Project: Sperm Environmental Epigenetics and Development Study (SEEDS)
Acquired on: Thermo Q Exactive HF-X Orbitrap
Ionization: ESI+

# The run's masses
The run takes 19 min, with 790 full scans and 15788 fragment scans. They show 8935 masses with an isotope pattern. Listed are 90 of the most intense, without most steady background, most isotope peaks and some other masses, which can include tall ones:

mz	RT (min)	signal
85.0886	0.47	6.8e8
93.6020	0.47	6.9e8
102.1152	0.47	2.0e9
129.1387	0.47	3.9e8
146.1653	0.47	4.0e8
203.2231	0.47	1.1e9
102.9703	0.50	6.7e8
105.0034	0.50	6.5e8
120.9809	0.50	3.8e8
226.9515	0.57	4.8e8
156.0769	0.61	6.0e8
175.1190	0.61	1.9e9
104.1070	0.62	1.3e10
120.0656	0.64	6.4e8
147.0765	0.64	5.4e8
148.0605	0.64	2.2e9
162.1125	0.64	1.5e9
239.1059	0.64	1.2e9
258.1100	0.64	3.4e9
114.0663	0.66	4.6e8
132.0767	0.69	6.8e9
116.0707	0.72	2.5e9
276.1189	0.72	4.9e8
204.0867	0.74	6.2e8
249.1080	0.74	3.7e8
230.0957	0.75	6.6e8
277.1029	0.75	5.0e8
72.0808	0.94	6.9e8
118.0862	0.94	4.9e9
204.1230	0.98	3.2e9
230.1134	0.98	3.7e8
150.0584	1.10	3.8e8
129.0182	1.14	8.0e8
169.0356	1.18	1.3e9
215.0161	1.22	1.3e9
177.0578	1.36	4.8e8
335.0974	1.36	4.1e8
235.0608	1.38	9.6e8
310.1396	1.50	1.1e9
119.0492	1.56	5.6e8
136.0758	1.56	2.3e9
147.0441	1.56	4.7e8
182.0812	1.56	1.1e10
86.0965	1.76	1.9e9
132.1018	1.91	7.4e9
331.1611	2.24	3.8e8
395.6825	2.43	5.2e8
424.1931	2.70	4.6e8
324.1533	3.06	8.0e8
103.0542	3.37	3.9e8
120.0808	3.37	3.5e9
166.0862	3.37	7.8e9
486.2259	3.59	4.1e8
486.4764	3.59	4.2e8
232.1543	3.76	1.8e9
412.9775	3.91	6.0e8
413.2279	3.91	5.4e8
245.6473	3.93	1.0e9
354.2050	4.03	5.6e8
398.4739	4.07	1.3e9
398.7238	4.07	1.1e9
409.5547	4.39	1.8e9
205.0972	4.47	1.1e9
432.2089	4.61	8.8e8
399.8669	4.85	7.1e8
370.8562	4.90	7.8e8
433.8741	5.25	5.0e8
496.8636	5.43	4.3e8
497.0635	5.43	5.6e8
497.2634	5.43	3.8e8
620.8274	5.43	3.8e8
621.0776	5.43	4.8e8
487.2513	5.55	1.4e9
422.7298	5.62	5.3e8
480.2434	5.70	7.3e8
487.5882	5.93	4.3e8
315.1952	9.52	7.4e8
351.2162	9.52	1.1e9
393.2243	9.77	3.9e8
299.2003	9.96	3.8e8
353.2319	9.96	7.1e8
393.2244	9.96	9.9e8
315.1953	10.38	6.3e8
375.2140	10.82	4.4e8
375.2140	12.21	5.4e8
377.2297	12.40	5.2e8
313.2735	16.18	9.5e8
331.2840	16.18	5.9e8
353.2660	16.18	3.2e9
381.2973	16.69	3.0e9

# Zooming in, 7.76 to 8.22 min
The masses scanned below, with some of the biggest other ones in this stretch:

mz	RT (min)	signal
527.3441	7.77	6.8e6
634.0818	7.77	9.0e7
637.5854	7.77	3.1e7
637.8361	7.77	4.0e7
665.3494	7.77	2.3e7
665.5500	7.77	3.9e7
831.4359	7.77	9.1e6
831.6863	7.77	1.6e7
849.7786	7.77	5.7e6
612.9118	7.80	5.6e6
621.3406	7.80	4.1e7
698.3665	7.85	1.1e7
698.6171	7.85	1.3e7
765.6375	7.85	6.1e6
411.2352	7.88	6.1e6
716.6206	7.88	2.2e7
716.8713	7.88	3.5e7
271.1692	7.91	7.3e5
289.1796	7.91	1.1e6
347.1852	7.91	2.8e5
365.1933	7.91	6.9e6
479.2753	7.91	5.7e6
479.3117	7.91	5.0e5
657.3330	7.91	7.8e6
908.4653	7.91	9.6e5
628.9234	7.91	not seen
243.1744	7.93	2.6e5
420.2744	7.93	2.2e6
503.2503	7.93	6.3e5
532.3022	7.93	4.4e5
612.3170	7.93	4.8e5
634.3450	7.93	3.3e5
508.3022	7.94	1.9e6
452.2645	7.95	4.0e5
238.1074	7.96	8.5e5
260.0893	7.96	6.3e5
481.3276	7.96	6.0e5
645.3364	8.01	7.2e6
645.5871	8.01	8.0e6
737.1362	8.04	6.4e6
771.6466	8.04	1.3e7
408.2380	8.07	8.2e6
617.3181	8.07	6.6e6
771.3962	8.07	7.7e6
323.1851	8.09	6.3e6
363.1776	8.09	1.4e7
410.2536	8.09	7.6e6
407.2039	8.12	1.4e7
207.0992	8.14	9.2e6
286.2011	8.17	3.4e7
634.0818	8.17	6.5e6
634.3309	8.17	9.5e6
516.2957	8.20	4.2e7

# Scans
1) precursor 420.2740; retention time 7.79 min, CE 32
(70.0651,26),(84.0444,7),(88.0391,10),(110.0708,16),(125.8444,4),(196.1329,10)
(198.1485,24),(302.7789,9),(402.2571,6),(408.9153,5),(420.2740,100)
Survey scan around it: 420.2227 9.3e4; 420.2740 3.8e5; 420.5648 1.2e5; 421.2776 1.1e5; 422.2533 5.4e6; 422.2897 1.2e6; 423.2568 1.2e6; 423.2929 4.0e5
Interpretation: Ion formula probably C24H38NO5+. (p = 0.73).
Peaks:
- 420.2740: precursor
- 198.1485: C11H20NO2+
- 196.1329: C11H18NO2+
- 88.0391: C3H6NO2+
- 84.0444: C4H6NO+
- 70.0651: C4H8N+
Chance of each structure for C24H37NO5 [M+H]+:
- CC1CCC(O)Cc2ccc(c(CO)c2)C2CCC(O)C2(C)CCC(=O)NCCO1 0.14
- not listed 0.86

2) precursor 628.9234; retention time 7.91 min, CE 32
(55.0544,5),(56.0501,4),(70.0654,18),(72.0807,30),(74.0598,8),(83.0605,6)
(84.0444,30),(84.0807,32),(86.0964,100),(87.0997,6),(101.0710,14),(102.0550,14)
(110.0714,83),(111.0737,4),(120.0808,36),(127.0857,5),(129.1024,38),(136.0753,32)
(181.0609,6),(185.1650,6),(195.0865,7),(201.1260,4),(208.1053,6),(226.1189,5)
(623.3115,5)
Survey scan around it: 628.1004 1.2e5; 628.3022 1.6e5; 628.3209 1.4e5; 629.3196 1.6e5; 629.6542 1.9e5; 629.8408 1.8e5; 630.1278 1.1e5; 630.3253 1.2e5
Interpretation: Fragments with one fitting formula: 129.1024 C6H13N2O+, 120.0808 C8H10N+, 110.0714 C5H8N3+, 102.0550 C4H8NO2+, 101.0710 C4H9N2O+, 86.0964 C5H12N+, 84.0807 C5H10N+, 84.0444 C4H6NO+, 83.0605 C4H7N2+, 74.0598 C3H8NO+, 72.0807 C4H10N+, 70.0654 C4H8N+. Possible markers: 120.0808 (phenylalanine immonium), 110.0714 (histidine immonium), 86.0964 (leucine or isoleucine immonium).

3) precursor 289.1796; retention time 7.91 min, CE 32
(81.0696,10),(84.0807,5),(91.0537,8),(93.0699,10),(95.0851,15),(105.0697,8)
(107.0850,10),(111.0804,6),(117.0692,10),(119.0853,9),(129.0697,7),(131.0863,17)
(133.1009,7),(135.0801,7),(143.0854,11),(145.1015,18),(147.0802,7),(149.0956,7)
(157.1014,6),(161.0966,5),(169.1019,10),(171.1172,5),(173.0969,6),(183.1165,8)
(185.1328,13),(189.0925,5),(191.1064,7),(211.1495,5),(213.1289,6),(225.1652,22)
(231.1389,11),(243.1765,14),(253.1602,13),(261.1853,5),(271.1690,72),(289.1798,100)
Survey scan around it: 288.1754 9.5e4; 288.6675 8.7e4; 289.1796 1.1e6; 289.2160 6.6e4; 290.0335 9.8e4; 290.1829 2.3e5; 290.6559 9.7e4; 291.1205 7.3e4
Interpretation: Composition C18H25O3+; not identified further. (p = 0.98).
Peaks:
- 289.1798: precursor
- 271.1690: C18H23O2+
- 261.1853: C17H25O2+
- 231.1389: C15H19O2+
- 191.1064: C12H15O2+
- 185.1328: C14H17+
- 183.1165: C14H15+
- 173.0969: C12H13O+
- 171.1172: C13H15+
- 169.1019: C13H13+
- 161.0966: C11H13O+
- 157.1014: C12H13+
- 149.0956: C10H13O+
- 147.0802: C10H11O+
- 145.1015: C11H13+
- 143.0854: C11H11+
- 135.0801: C9H11O+
- 133.1009: C10H13+
- 131.0863: C10H11+
- 129.0697: C10H9+
- 119.0853: C9H11+
- 117.0692: C9H9+
- 111.0804: C7H11O+
- 107.0850: C8H11+
- 105.0697: C8H9+
- 95.0851: C7H11+
- 93.0699: C7H9+
- 91.0537: C7H7+
- 81.0696: C6H9+

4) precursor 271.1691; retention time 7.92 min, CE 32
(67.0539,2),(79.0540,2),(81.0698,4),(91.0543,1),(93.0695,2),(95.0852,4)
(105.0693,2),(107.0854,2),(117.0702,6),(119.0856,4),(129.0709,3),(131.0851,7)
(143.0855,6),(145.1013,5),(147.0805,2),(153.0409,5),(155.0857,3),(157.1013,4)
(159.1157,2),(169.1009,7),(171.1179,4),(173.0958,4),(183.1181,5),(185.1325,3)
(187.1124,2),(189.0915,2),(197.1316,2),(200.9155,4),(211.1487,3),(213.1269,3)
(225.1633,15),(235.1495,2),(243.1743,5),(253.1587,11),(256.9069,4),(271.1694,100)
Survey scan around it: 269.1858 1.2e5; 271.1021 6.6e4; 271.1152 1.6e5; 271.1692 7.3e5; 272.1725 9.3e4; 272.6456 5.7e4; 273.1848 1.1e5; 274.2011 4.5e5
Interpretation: Comes out with scan 3, whose fragments include this mass, so it may be a piece broken off in the ion source. Without that clue: Composition C18H23O2+; not identified further. (p = 0.99).
Peaks:
- 271.1694: precursor
- 253.1587: C18H21O+
- 243.1743: C17H23O+
- 225.1633: C17H21+
- 213.1269: C15H17O+
- 211.1487: C16H19+
- 189.0915: C12H13O2+
- 187.1124: C13H15O+
- 185.1325: C14H17+
- 173.0958: C12H13O+
- 171.1179: C13H15+
- 169.1009: C13H13+
- 157.1013: C12H13+
- 155.0857: C12H11+
- 147.0805: C10H11O+
- 145.1013: C11H13+
- 143.0855: C11H11+
- 131.0851: C10H11+
- 129.0709: C10H9+
- 119.0856: C9H11+
- 117.0702: C9H9+
- 107.0854: C8H11+
- 105.0693: C8H9+
- 95.0852: C7H11+
- 93.0695: C7H9+
- 91.0543: C7H7+
- 81.0698: C6H9+
- 79.0540: C6H7+
- 67.0539: C5H7+

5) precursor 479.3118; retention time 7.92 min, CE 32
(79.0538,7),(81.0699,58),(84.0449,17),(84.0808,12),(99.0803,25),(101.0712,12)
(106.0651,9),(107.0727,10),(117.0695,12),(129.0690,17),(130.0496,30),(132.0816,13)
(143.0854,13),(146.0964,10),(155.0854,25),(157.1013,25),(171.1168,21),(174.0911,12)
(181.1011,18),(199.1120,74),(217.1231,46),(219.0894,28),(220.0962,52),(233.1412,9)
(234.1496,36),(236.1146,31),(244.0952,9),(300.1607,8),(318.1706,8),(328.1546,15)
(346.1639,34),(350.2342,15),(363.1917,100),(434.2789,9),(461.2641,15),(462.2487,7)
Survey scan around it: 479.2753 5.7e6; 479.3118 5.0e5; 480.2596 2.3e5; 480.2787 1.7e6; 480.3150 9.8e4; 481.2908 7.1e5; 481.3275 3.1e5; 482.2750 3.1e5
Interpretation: Tentative formulas, best first: C26H43N2O6+, score 0.55. If C26H43N2O6+: fragments: 363.1917 C19H27N2O5+, 318.1706 C18H24NO4+, 234.1496 C14H20NO2+, 220.0962 C12H14NO3+, 217.1231 C14H17O2+, 199.1120 C14H15O+, 181.1011 C14H13+, 174.0911 C11H12NO+, 171.1168 C13H15+, 157.1013 C12H13+, 155.0854 C12H11+, 146.0964 C10H12N+, 143.0854 C11H11+, 132.0816 C9H10N+, 130.0496 C5H8NO3+, 117.0695 C9H9+, 106.0651 C7H8N+, 101.0712 C4H9N2O+, 99.0803 C6H11O+, 84.0808 C5H10N+, 84.0449 C4H6NO+, 81.0699 C6H9+, 79.0538 C6H7+. The spectrum may be mixed.

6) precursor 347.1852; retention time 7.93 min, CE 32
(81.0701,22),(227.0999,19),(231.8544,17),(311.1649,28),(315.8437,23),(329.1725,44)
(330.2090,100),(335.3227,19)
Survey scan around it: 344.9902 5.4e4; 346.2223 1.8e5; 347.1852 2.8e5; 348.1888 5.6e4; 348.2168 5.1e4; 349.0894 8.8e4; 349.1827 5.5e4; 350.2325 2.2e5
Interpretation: Composition C20H27O5+; not identified further.

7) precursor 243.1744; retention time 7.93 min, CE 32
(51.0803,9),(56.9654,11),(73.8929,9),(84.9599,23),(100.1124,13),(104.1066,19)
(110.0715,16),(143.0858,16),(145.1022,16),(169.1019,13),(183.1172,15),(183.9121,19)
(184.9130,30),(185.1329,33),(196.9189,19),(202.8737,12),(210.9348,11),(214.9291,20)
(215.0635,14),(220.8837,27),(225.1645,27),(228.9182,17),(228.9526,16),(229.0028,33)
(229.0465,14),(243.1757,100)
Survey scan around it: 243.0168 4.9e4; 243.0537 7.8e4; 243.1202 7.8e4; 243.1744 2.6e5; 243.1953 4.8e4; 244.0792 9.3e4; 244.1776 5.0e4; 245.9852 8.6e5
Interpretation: Ion formula probably C17H23O+.

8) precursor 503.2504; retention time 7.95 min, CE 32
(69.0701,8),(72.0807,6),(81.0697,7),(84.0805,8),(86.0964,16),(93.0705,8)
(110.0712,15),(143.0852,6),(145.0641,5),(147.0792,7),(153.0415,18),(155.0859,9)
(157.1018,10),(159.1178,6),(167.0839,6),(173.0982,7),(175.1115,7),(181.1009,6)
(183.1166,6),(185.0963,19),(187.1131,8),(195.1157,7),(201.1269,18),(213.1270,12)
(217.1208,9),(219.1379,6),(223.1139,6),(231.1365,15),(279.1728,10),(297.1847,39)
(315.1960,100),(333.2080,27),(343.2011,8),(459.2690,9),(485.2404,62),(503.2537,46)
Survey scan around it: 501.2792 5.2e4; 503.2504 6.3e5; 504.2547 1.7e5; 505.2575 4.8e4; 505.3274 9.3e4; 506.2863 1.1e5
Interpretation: Neutral losses: H2O to 485.2404. Fragments with one fitting formula: 157.1018 C12H13+, 155.0859 C12H11+, 143.0852 C11H11+, 110.0712 C5H8N3+, 93.0705 C7H9+, 86.0964 C5H12N+, 84.0805 C5H10N+, 81.0697 C6H9+, 72.0807 C4H10N+, 69.0701 C5H9+. Possible markers: 110.0712 (histidine immonium), 86.0964 (leucine or isoleucine immonium). Tentative formulas, best first: C25H35N4O7+, score 0.34.

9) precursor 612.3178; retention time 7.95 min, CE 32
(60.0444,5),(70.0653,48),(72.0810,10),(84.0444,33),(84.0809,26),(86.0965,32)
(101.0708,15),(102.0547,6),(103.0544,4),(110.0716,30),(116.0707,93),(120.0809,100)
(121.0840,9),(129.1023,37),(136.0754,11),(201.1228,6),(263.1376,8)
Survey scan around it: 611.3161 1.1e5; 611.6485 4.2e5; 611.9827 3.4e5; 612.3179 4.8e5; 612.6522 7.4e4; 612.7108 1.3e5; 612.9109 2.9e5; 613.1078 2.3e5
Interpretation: Fragments with one fitting formula: 136.0754 C8H10NO+, 129.1023 C6H13N2O+, 120.0809 C8H10N+, 116.0707 C5H10NO2+, 110.0716 C5H8N3+, 102.0547 C4H8NO2+, 101.0708 C4H9N2O+, 86.0965 C5H12N+, 84.0809 C5H10N+, 84.0444 C4H6NO+, 72.0810 C4H10N+, 70.0653 C4H8N+, 60.0444 C2H6NO+. Possible markers: 120.0809 (phenylalanine immonium), 110.0716 (histidine immonium), 86.0965 (leucine or isoleucine immonium). Tentative formulas, best first: C35H42N5O5+, score 0.09. The spectrum may be mixed.

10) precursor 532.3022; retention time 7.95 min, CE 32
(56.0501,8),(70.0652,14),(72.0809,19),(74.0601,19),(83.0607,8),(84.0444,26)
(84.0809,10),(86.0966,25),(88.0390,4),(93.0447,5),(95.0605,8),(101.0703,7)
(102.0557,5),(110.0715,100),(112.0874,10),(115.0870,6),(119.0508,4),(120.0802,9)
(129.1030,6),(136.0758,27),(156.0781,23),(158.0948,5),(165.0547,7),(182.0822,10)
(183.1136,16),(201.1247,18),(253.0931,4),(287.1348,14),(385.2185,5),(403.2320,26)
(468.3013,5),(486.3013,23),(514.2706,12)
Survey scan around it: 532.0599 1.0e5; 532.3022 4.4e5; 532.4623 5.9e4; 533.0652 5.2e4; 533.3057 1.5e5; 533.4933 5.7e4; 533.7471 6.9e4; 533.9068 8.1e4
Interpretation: Fragments with one fitting formula: 136.0758 C8H10NO+, 115.0870 C5H11N2O+, 112.0874 C5H10N3+, 110.0715 C5H8N3+, 95.0605 C5H7N2+, 93.0447 C5H5N2+, 86.0966 C5H12N+, 84.0809 C5H10N+, 84.0444 C4H6NO+, 83.0607 C4H7N2+, 74.0601 C3H8NO+, 72.0809 C4H10N+, 70.0652 C4H8N+, 56.0501 C3H6N+. Possible markers: 136.0758 (tyrosine immonium), 110.0715 (histidine immonium), 86.0966 (leucine or isoleucine immonium).

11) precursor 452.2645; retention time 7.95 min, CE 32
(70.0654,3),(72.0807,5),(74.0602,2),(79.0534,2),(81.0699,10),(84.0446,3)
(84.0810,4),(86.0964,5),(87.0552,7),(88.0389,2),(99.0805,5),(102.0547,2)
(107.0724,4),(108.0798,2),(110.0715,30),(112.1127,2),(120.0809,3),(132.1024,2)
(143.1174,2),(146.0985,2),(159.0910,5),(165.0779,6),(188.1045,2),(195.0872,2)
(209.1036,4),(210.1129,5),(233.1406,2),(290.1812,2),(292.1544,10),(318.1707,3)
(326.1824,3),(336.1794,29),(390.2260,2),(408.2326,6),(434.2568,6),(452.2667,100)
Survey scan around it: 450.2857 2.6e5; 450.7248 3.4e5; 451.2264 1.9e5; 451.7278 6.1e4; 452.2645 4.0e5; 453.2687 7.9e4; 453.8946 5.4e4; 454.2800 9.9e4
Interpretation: Ion formula probably C24H38NO7+. This scan alone may not settle the call.

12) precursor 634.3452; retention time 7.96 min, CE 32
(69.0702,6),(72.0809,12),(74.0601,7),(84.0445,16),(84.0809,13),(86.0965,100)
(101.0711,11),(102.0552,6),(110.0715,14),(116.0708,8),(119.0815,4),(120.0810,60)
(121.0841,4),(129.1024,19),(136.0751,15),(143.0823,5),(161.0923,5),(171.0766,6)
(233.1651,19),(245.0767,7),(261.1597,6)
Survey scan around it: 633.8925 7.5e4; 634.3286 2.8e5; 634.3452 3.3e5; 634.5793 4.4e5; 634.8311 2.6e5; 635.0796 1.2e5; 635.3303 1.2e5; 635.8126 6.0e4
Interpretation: Ion formula probably C31H48N5O9+. This spectrum alone may not be enough to confirm it. (p = 0.81) The spectrum may be mixed.
Peaks:
- 261.1597: C15H21N2O2+
- 245.0767: C9H13N2O6+
- 233.1651: C14H21N2O+
- 171.0766: C7H11N2O3+
- 161.0923: C6H13N2O3+
- 143.0823: C6H11N2O2+
- 136.0751: C8H10NO+
- 129.1024: C6H13N2O+
- 120.0810: C8H10N+
- 119.0815: C4H11N2O2+
- 116.0708: C5H10NO2+
- 110.0715: C5H8N3+
- 102.0552: C4H8NO2+
- 101.0711: C4H9N2O+
- 86.0965: C5H12N+
- 84.0809: C5H10N+
- 84.0445: C4H6NO+
- 74.0601: C3H8NO+
- 72.0809: C4H10N+
- 69.0702: C5H9+

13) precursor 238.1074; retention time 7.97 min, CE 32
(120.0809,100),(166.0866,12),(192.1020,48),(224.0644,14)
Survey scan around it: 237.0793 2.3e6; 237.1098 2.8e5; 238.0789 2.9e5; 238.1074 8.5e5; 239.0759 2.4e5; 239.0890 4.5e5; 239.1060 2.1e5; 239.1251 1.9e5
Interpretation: [M+H]+ of C12H15NO4; best candidate, uncertain: N-lactoyl-phenylalanine, CC(O)C(=O)NC(Cc1ccccc1)C(=O)O. (p = 0.59). Class: Carboxylic acids and derivatives.
Peaks:
- 192.1020: C11H14NO2+
- 166.0866: C9H12NO2+
- 120.0809: C8H10N+
Chance of each structure for C12H15NO4 [M+H]+:
- N-lactoyl-phenylalanine, CC(O)C(=O)NC(Cc1ccccc1)C(=O)O 0.59
- 3-hydroxypropionyl phenylalanine, O=C(CCO)NC(Cc1ccccc1)C(=O)O 0.07
- not listed 0.34

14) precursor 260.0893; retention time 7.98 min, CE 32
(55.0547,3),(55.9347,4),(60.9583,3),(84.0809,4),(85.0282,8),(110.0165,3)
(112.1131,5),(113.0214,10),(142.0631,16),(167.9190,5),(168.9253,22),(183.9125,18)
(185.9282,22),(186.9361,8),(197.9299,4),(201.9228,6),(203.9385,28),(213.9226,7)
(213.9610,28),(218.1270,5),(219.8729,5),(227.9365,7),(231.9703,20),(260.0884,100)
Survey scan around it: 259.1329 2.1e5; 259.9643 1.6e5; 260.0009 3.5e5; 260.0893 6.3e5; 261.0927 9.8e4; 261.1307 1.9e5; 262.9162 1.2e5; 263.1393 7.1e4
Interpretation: Comes out with scan 13, and the two masses fit one molecule, C12H15NO4, as [M+H]+ there and [M+Na]+ here. So this ion is probably C12H15NNaO4+.

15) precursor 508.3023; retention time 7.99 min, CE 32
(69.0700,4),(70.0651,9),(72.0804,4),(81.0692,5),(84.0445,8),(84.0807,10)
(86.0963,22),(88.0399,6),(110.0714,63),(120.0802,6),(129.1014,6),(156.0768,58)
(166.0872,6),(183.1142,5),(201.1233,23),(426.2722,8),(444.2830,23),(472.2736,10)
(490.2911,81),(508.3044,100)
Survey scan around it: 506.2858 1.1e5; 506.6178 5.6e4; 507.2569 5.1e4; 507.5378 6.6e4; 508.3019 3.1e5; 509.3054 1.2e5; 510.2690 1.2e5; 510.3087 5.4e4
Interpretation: Ion formula probably C26H42N3O7+. (p = 0.75).
Peaks:
- 508.3044: precursor
- 490.2911: C26H40N3O6+
- 444.2830: C22H40N2O7+•
- 201.1233: C9H17N2O3+
- 166.0872: C9H12NO2+
- 156.0768: C6H10N3O2+
- 129.1014: C6H13N2O+
- 120.0802: C8H10N+
- 110.0714: C5H8N3+
- 88.0399: C3H6NO2+
- 86.0963: C5H12N+
- 84.0807: C5H10N+
- 84.0445: C4H6NO+
- 81.0692: C6H9+
- 72.0804: C4H10N+
- 70.0651: C4H8N+
- 69.0700: C5H9+

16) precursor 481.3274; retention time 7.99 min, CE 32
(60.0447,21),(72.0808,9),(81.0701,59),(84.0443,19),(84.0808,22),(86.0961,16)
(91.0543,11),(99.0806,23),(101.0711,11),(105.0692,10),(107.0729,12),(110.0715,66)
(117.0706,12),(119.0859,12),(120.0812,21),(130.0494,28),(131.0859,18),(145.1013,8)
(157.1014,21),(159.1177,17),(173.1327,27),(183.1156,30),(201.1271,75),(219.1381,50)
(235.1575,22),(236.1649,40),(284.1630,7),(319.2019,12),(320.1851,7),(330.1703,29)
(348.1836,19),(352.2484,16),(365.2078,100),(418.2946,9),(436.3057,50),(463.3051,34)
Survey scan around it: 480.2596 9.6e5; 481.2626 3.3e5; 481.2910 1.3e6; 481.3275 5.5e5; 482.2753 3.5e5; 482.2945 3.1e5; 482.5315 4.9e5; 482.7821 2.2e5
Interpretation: Ion formula probably C26H45N2O6+. This scan alone may not settle the call. (p = 0.82) The spectrum may be mixed.
Peaks:
- 436.3057: C25H42NO5+
- 418.2946: C25H40NO4+
- 365.2078: C19H29N2O5+
- 352.2484: C20H34NO4+
- 320.1851: C18H26NO4+
- 319.2019: C18H27N2O3+
- 236.1649: C14H22NO2+
- 235.1575: C14H21NO2+•
- 219.1381: C14H19O2+
- 201.1271: C14H17O+
- 173.1327: C13H17+
- 159.1177: C12H15+
- 157.1014: C12H13+
- 145.1013: C11H13+
- 131.0859: C10H11+
- 130.0494: C5H8NO3+
- 120.0812: C8H10N+
- 119.0859: C9H11+
- 117.0706: C9H9+
- 107.0729: C7H9N+•
- 105.0692: C8H9+
- 101.0711: C4H9N2O+
- 99.0806: C6H11O+
- 91.0543: C7H7+
- 86.0961: C5H12N+
- 84.0808: C5H10N+
- 84.0443: C4H6NO+
- 81.0701: C6H9+
- 72.0808: C4H10N+
- 60.0447: C2H6NO+

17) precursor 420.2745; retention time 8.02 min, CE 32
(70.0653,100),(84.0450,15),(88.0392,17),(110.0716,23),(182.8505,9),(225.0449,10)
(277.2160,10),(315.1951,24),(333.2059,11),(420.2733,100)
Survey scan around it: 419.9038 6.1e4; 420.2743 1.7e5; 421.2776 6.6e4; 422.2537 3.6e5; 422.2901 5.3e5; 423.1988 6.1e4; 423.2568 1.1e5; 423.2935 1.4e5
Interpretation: Ion formula probably C24H38NO5+. (p = 0.83).
Peaks:
- 420.2733: precursor
- 333.2059: C20H29O4+
- 315.1951: C20H27O3+
- 277.2160: C18H29O2+
- 88.0392: C3H6NO2+
- 84.0450: C4H6NO+
- 70.0653: C4H8N+

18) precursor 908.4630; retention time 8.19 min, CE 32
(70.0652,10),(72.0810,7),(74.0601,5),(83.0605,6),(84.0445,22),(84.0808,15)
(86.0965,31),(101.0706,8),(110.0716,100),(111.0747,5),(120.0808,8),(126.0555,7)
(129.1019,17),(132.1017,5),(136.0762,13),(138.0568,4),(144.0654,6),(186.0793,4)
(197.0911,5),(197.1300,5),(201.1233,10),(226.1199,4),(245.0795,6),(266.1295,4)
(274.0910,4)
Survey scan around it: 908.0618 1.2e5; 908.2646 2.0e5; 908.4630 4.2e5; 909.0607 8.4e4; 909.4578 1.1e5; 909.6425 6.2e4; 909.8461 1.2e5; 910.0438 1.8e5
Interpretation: Fragments with one fitting formula: 144.0654 C6H10NO3+, 136.0762 C8H10NO+, 129.1019 C6H13N2O+, 126.0555 C6H8NO2+, 120.0808 C8H10N+, 110.0716 C5H8N3+, 101.0706 C4H9N2O+, 86.0965 C5H12N+, 84.0808 C5H10N+, 84.0445 C4H6NO+, 83.0605 C4H7N2+, 72.0810 C4H10N+, 70.0652 C4H8N+. Possible markers: 110.0716 (histidine immonium), 86.0965 (leucine or isoleucine immonium), 84.0808 (lysine or pipecolate immonium).

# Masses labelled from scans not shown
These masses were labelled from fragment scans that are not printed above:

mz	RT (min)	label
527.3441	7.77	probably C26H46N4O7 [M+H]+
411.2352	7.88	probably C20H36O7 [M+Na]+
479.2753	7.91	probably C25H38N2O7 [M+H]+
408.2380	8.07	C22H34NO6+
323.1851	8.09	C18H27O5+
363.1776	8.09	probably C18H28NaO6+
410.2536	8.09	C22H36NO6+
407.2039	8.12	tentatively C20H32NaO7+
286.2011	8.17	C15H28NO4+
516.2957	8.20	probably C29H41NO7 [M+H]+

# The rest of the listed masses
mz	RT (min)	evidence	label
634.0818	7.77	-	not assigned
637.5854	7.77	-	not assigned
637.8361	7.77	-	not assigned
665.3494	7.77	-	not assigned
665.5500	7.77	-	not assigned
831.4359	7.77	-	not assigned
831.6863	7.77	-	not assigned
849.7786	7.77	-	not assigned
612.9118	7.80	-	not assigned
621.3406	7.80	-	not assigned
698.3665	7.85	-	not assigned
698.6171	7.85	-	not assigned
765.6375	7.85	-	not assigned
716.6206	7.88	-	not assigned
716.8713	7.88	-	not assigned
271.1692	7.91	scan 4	C18H23O2+
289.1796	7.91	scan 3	C18H25O3+
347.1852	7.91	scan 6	probably C20H27O5+
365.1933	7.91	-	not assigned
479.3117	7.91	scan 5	not assigned
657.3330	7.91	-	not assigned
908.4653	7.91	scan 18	not assigned
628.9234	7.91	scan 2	not assigned
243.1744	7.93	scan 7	tentatively C17H23O+
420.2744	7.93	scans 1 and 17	tentatively C24H38NO5+
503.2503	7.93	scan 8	not assigned
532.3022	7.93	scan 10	not assigned
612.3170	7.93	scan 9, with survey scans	probably an isotope peak of 611.6482
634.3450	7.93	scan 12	tentatively C31H48N5O9+ (the spectrum may be mixed)
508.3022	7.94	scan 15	tentatively C26H42N3O7+
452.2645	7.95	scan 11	tentatively C24H38NO7+
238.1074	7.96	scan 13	tentatively N-lactoyl-phenylalanine, C12H15NO4 [M+H]+
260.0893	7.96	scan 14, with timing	probably [M+Na]+ of the molecule that gives 238.1074 (tentatively N-lactoyl-phenylalanine)
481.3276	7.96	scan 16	tentatively C26H45N2O6+ (the spectrum may be mixed)
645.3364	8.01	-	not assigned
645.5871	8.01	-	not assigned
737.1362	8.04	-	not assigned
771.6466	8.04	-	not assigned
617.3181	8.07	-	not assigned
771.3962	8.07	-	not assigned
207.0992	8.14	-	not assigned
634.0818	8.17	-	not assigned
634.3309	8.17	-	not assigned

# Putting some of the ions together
- At 7.96 min, 2 masses probably come from one molecule, tentatively N-lactoyl-phenylalanine (C12H15NO4): 238.1074 [M+H]+ and 260.0893 [M+Na]+.